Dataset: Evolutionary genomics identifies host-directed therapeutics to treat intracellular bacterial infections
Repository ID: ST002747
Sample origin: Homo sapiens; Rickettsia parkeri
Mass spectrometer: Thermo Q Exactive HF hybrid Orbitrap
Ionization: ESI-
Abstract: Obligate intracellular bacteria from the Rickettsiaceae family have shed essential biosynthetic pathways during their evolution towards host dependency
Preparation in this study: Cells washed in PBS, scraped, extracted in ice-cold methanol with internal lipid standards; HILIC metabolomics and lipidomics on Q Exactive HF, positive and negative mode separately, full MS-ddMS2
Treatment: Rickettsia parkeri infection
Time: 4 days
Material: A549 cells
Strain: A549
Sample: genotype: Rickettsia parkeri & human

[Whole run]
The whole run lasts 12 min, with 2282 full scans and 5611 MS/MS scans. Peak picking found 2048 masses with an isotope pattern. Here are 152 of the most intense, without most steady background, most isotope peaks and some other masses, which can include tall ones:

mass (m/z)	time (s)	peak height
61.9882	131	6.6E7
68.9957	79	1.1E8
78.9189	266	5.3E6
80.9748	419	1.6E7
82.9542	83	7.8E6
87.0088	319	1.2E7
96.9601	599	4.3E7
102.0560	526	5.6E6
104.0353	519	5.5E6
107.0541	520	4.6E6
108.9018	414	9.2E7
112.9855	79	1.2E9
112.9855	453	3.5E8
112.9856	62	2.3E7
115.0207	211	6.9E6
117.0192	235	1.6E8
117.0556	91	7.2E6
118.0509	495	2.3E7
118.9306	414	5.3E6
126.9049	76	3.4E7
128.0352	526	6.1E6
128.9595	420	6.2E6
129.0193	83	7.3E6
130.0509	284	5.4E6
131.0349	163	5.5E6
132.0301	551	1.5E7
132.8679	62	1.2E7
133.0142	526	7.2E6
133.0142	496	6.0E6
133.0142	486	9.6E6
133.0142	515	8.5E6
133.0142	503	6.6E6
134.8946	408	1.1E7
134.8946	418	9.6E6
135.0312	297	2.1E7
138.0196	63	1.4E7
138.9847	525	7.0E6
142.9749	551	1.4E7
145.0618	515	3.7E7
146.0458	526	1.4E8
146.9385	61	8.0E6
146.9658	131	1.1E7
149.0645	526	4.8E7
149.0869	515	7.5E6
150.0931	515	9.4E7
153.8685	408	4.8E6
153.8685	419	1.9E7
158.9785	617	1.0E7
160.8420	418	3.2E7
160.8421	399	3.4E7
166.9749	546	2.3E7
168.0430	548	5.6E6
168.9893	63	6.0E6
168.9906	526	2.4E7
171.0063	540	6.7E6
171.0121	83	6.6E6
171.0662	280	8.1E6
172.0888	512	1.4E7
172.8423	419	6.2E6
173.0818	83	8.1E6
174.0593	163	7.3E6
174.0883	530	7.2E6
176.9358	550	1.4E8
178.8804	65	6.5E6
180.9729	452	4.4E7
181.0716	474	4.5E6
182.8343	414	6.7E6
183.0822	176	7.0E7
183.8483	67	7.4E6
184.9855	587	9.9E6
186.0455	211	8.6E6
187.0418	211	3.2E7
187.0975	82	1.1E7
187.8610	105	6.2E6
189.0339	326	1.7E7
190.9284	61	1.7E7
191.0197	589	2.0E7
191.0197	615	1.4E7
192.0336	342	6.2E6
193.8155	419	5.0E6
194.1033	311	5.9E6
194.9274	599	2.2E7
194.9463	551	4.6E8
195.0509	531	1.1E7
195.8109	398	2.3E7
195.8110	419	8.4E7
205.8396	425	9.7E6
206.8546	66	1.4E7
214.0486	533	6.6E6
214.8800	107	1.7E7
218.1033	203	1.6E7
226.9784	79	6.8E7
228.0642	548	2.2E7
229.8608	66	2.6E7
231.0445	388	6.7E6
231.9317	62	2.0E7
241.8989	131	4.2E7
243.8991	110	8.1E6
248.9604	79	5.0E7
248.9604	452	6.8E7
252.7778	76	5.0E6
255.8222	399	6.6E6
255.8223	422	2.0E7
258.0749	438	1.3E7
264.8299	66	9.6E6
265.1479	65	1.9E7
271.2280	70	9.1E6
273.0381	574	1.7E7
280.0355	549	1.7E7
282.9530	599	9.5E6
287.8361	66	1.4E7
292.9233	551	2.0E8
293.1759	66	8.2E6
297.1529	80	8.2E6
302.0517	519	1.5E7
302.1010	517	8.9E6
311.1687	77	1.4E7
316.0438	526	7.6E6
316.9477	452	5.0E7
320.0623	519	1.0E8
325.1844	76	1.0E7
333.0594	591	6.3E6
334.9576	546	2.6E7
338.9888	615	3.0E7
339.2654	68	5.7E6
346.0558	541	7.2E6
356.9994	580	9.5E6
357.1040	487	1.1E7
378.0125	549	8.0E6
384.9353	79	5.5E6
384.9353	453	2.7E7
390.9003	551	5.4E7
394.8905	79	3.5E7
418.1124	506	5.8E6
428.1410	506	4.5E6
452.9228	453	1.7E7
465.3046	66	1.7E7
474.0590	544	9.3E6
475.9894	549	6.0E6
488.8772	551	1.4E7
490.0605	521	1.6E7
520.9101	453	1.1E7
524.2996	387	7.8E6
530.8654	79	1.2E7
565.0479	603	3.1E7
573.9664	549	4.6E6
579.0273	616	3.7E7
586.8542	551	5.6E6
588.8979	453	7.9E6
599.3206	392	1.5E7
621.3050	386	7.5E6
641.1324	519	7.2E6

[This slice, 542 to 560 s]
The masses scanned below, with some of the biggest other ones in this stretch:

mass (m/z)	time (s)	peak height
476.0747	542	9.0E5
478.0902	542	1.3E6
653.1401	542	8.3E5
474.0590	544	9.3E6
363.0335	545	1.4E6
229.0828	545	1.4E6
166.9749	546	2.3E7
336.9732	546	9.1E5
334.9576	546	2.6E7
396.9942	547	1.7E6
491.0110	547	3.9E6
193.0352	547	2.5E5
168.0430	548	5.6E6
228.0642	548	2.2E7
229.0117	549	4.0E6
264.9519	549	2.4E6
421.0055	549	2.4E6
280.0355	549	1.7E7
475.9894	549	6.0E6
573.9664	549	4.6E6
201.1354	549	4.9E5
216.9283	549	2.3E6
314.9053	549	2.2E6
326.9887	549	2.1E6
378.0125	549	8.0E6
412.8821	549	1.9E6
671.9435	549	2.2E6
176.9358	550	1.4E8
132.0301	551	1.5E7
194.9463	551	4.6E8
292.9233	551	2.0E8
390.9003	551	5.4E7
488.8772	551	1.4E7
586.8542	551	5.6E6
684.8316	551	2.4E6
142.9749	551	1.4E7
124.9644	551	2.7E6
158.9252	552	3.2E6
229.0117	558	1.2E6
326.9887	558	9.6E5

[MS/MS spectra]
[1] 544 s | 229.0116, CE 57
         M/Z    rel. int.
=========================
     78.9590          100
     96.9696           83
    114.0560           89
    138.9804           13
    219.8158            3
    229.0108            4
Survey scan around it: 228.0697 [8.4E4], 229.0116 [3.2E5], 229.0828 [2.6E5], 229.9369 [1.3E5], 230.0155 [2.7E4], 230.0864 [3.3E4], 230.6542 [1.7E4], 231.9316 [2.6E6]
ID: Ion C5H10O8P-, likely [M-H]- of C5H11O8P; structure open. Confidence 0.90.
Possible structures for C5H11O8P [M-H]- (probability):
- 0.08 Ribose 5-phosphate, O=P(O)(O)OCC1OC(O)C(O)C1O
- 0.05 2-[2,3-dihydroxypropoxy(hydroxy)phosphoryl]oxyacetic acid, O=C(O)COP(=O)(O)OCC(O)CO
- 0.04 O=C(CO)OC(CO)COP(=O)(O)O (in silico)
- 0.83 none of these
Fragment ions:
- 78.9590 = O3P-
- 96.9696 = H2O4P-
- 138.9804 = C2H4O5P- (C3H6O3 lost)
- 229.0108 = C5H10O8P- precursor

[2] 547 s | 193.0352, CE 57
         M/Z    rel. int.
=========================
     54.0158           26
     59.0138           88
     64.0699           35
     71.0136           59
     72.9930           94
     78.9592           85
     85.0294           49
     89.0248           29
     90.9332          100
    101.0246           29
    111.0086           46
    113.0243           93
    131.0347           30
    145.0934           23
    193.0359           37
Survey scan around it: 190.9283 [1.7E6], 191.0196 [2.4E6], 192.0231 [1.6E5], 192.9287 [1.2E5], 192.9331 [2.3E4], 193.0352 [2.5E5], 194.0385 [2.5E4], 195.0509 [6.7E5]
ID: [M-H]- of C6H10O7; a weak lead is 2,3,4,5-tetrahydroxy-6-oxohexanoic acid, O=CC(O)C(O)C(O)C(O)C(=O)O or something close to it. Confidence 0.68.
Fragment ions:
- 59.0138 = C2H3O2-
- 71.0136 = C3H3O2-
- 72.9930 = C2HO3-
- 85.0294 = C4H5O2-
- 89.0248 = C3H5O3-
- 101.0246 = C4H5O3- (C2H4O4 lost)
- 111.0086 = C5H3O3-
- 113.0243 = C5H5O3- (CH4O4 lost)
- 131.0347 = C5H7O4- (CH2O3 lost)
- 193.0359 = C6H9O7- precursor

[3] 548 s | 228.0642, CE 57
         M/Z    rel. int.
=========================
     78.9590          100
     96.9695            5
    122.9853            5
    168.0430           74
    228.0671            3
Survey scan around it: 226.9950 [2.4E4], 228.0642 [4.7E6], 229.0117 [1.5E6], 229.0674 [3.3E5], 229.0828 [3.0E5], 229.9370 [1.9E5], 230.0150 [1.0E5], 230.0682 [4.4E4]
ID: Composition C6H15NO6P-; not identified further. Confidence 1.00.
Fragment ions:
- 78.9590 = O3P-
- 96.9695 = H2O4P-
- 122.9853 = C2H4O4P-
- 168.0430 = C4H11NO4P- (C2H4O2 lost)

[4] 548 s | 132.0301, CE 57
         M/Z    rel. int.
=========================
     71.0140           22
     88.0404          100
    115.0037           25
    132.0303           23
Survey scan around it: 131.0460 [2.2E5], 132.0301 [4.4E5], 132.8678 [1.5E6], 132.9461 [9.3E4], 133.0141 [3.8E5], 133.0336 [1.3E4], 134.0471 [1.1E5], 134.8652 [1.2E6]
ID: C4H7NO4, seen as [M-H]-; assigned to Aspartic acid, NC(CC(=O)O)C(=O)O. Confidence 0.97.
Possible structures for C4H7NO4 [M-H]- (probability):
- 0.97 Aspartic acid, NC(CC(=O)O)C(=O)O
- 0.03 none of these
Fragment ions:
- 71.0140 = C3H3O2- (CH3NO2 lost)
- 88.0404 = C3H6NO2- (CO2 lost)
- 115.0037 = C4H3O4- (NH3 lost)
- 132.0303 = C4H6NO4- precursor

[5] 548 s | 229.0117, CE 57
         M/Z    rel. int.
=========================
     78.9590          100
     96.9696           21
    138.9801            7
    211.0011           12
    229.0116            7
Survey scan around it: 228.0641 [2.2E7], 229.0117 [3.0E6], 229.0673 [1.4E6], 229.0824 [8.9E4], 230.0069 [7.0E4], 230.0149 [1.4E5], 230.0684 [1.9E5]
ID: Appears at about the same time as scan 2, and the two masses fit one molecule, C6H10O7, as [M-H]- there and [M+Cl]- here. From this scan alone: Composition C5H10O8P-; not identified further. Confidence 1.00.
Fragment ions:
- 78.9590 = O3P-
- 96.9696 = H2O4P-
- 138.9801 = C2H4O5P- (C3H6O3 lost)
- 211.0011 = C5H8O7P- (H2O lost)
- 229.0116 = C5H10O8P- precursor

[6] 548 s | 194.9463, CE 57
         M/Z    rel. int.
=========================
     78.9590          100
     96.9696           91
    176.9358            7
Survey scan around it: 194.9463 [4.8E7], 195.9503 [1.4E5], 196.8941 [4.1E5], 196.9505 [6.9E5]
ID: Reads as inorganic or metal-containing ion. Confidence 0.80.

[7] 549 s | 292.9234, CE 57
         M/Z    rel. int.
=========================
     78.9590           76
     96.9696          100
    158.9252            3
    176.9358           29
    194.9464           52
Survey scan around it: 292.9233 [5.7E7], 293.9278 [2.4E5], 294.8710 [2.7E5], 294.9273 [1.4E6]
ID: Reads as inorganic or metal-containing ion. Confidence 0.80.

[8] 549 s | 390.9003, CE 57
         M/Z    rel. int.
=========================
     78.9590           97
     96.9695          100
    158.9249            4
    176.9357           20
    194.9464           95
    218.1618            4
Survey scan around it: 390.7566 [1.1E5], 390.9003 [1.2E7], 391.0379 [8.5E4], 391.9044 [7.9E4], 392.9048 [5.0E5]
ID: Reads as inorganic or metal-containing ion. Confidence 0.80.

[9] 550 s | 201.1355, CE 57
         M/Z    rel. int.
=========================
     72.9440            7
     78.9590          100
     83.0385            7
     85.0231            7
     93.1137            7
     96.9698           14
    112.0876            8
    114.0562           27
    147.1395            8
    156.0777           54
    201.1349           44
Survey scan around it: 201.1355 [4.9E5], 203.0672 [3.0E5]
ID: Composition C8H17N4O2-; not identified further. A better scan would help confirm this.

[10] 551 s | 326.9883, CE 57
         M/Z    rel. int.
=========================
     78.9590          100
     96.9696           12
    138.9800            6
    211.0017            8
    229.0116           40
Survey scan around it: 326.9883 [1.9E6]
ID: Ion C5H13O12P2-, likely [M-H]- of C5H14O12P2; structure open. Confidence 0.95.
Possible structures for C5H14O12P2 [M-H]- (probability):
- 0.06 O=P(O)(O)OCC(O)C(O)C(O)(O)COP(=O)(O)O
- 0.05 O=P(O)(O)OCC(O)C(O)C(O)C(O)OP(=O)(O)O (in silico)
- 0.89 none of these
Fragment ions:
- 78.9590 = O3P-
- 96.9696 = H2O4P-
- 138.9800 = C2H4O5P-
- 229.0116 = C5H10O8P- (H3PO4 lost)

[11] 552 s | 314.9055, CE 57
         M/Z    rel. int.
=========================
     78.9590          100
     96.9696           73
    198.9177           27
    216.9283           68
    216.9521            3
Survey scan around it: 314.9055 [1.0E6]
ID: Reads as inorganic or metal-containing ion. Confidence 0.80.

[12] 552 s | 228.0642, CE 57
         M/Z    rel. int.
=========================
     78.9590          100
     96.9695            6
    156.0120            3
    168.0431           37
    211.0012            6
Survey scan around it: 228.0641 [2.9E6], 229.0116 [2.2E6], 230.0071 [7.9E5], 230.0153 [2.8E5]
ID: [M+HCOO]- of C5H14NO4P, probably Phosphocholine, C[N+](C)(C)CCOP(=O)([O-])O. Confidence 0.87.
Possible structures (probability):
- 0.87 Phosphocholine, C[N+](C)(C)CCOP(=O)([O-])O as [M+HCOO]-
- 0.03 Demanyl phosphate, CN(C)CCOP(=O)(O)O as [M+CH3COO]-
- 0.10 none of these
Fragment ions:
- 78.9590 = O3P- metaphosphate
- 96.9695 = H2O4P- dihydrogen phosphate
- 168.0431 = C4H11NO4P- (C2H4O2 lost)

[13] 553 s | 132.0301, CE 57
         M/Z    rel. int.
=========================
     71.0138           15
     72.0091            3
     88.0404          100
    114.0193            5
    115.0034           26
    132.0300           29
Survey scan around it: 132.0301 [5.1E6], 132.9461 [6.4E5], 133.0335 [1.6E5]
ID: C4H7NO4, seen as [M-H]-; assigned to Aspartic acid, NC(CC(=O)O)C(=O)O. Confidence 0.97.
Possible structures for C4H7NO4 [M-H]- (probability):
- 0.97 Aspartic acid, NC(CC(=O)O)C(=O)O
- 0.03 none of these
Fragment ions:
- 71.0138 = C3H3O2- (CH3NO2 lost)
- 88.0404 = C3H6NO2- (CO2 lost)
- 114.0193 = C4H4NO3- (H2O lost)
- 115.0034 = C4H3O4- (NH3 lost)
- 132.0300 = C4H6NO4- precursor

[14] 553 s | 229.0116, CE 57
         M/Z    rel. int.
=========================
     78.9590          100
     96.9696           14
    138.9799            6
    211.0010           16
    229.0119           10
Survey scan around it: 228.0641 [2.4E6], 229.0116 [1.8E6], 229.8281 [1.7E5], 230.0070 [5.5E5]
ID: Comes out with scan 2, and the two masses fit one molecule, C6H10O7, as [M-H]- there and [M+Cl]- here. Going by this scan only: Tentatively Ribose-5-phosphate, O=CC(O)C(O)C(O)COP(=O)(O)O (C5H11O8P, [M-H]-). Confidence 0.54.
Possible structures for C5H11O8P [M-H]- (probability):
- 0.54 Ribose-5-phosphate, O=CC(O)C(O)C(O)COP(=O)(O)O
- 0.08 Ribose 5-phosphate, O=P(O)(O)OCC1OC(O)C(O)C1O
- 0.06 ribose 1-phosphate, O=P(O)(O)OC1OC(CO)C(O)C1O
- 0.32 none of these
Fragment ions:
- 78.9590 = O3P-
- 96.9696 = H2O4P-
- 138.9799 = C2H4O5P- (C3H6O3 lost)
- 211.0010 = C5H8O7P- (H2O lost)
- 229.0119 = C5H10O8P- precursor

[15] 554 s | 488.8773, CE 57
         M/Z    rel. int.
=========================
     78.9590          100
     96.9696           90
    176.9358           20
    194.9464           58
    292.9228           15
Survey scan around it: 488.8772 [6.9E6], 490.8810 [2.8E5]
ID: Reads as inorganic or metal-containing ion. Confidence 0.80.

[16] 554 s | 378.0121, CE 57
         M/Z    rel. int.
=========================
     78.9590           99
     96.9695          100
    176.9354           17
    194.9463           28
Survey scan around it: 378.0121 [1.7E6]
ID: Reads as inorganic or metal-containing ion. Confidence 0.80.

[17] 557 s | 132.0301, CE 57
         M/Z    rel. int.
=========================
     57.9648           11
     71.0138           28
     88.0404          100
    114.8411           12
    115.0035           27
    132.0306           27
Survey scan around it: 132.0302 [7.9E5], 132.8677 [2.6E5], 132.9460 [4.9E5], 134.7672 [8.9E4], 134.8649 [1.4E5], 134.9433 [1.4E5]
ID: C4H7NO4, seen as [M-H]-; assigned to Aspartic acid, NC(CC(=O)O)C(=O)O. Confidence 0.96. Likely class: Carboxylic acids and derivatives.
Possible structures for C4H7NO4 [M-H]- (probability):
- 0.96 Aspartic acid, NC(CC(=O)O)C(=O)O
- 0.04 none of these
Fragment ions:
- 71.0138 = C3H3O2- (CH3NO2 lost)
- 88.0404 = C3H6NO2- (CO2 lost)
- 115.0035 = C4H3O4- (NH3 lost)
- 132.0306 = C4H6NO4- precursor

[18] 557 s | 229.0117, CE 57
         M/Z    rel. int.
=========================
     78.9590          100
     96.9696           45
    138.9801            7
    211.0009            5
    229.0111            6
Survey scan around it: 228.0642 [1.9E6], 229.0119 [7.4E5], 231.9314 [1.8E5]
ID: Composition C5H10O8P-; not identified further. Confidence 1.00.
Fragment ions:
- 78.9590 = O3P-
- 96.9696 = H2O4P-
- 138.9801 = C2H4O5P- (C3H6O3 lost)
- 211.0009 = C5H8O7P- (H2O lost)
- 229.0111 = C5H10O8P- precursor

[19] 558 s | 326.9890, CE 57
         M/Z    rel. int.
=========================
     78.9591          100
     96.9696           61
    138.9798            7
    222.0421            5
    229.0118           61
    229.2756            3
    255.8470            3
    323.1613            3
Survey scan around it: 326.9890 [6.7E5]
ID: Composition C5H13O12P2-; not identified further. Confidence 0.99.
Fragment ions:
- 78.9591 = O3P-
- 96.9696 = H2O4P-
- 138.9798 = C2H4O5P-
- 229.0118 = C5H10O8P- (H3PO4 lost)

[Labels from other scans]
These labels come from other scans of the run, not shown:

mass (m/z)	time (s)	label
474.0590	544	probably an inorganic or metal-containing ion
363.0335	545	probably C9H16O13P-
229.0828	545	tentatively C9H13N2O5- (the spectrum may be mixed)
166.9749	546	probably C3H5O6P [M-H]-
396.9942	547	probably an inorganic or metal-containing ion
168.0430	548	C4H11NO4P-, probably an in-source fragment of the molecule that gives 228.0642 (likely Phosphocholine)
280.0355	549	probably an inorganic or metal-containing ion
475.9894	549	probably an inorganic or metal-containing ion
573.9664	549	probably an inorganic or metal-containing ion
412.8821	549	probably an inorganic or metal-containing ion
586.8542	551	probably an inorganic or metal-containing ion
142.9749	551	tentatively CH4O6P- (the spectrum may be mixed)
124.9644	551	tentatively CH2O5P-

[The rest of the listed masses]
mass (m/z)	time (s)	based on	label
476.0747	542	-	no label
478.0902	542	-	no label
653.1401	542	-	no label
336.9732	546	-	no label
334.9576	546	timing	probably [2M-H]- of the molecule that gives 166.9749 (C3H5O6P)
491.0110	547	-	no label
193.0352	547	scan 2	tentatively 2,3,4,5-tetrahydroxy-6-oxohexanoic acid or an isomer, C6H10O7 [M-H]-
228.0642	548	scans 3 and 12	likely Phosphocholine, C5H14NO4P [M+HCOO]-
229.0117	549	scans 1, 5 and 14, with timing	tentatively Ribose-5-phosphate, C5H11O8P [M-H]-, though it may just be [M+Cl]- of the molecule that gives 193.0352 (tentatively 2,3,4,5-tetrahydroxy-6-oxohexanoic acid or an isomer)
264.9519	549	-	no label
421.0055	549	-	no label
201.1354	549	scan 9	probably C8H17N4O2-
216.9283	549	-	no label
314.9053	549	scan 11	probably an inorganic or metal-containing ion
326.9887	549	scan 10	probably C5H14O12P2 [M-H]-
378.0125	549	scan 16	probably an inorganic or metal-containing ion
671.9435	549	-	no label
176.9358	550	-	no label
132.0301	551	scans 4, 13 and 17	Aspartic acid, C4H7NO4 [M-H]-
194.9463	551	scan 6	probably an inorganic or metal-containing ion
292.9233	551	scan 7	probably an inorganic or metal-containing ion
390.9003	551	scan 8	probably an inorganic or metal-containing ion
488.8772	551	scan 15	probably an inorganic or metal-containing ion
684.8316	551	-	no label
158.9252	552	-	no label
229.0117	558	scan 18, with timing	C5H10O8P-, probably an in-source fragment of the molecule that gives 326.9887 (C5H13O12P2-)
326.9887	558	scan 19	C5H13O12P2-

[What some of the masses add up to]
- At 546 s, 2 masses probably come from one molecule, C3H5O6P: 166.9749 [M-H]- and 334.9576 [2M-H]-.
- At 548 s, 2 masses probably come from one molecule, likely Phosphocholine (C5H14NO4P): 228.0642 [M+HCOO]- and 168.0430 fragment.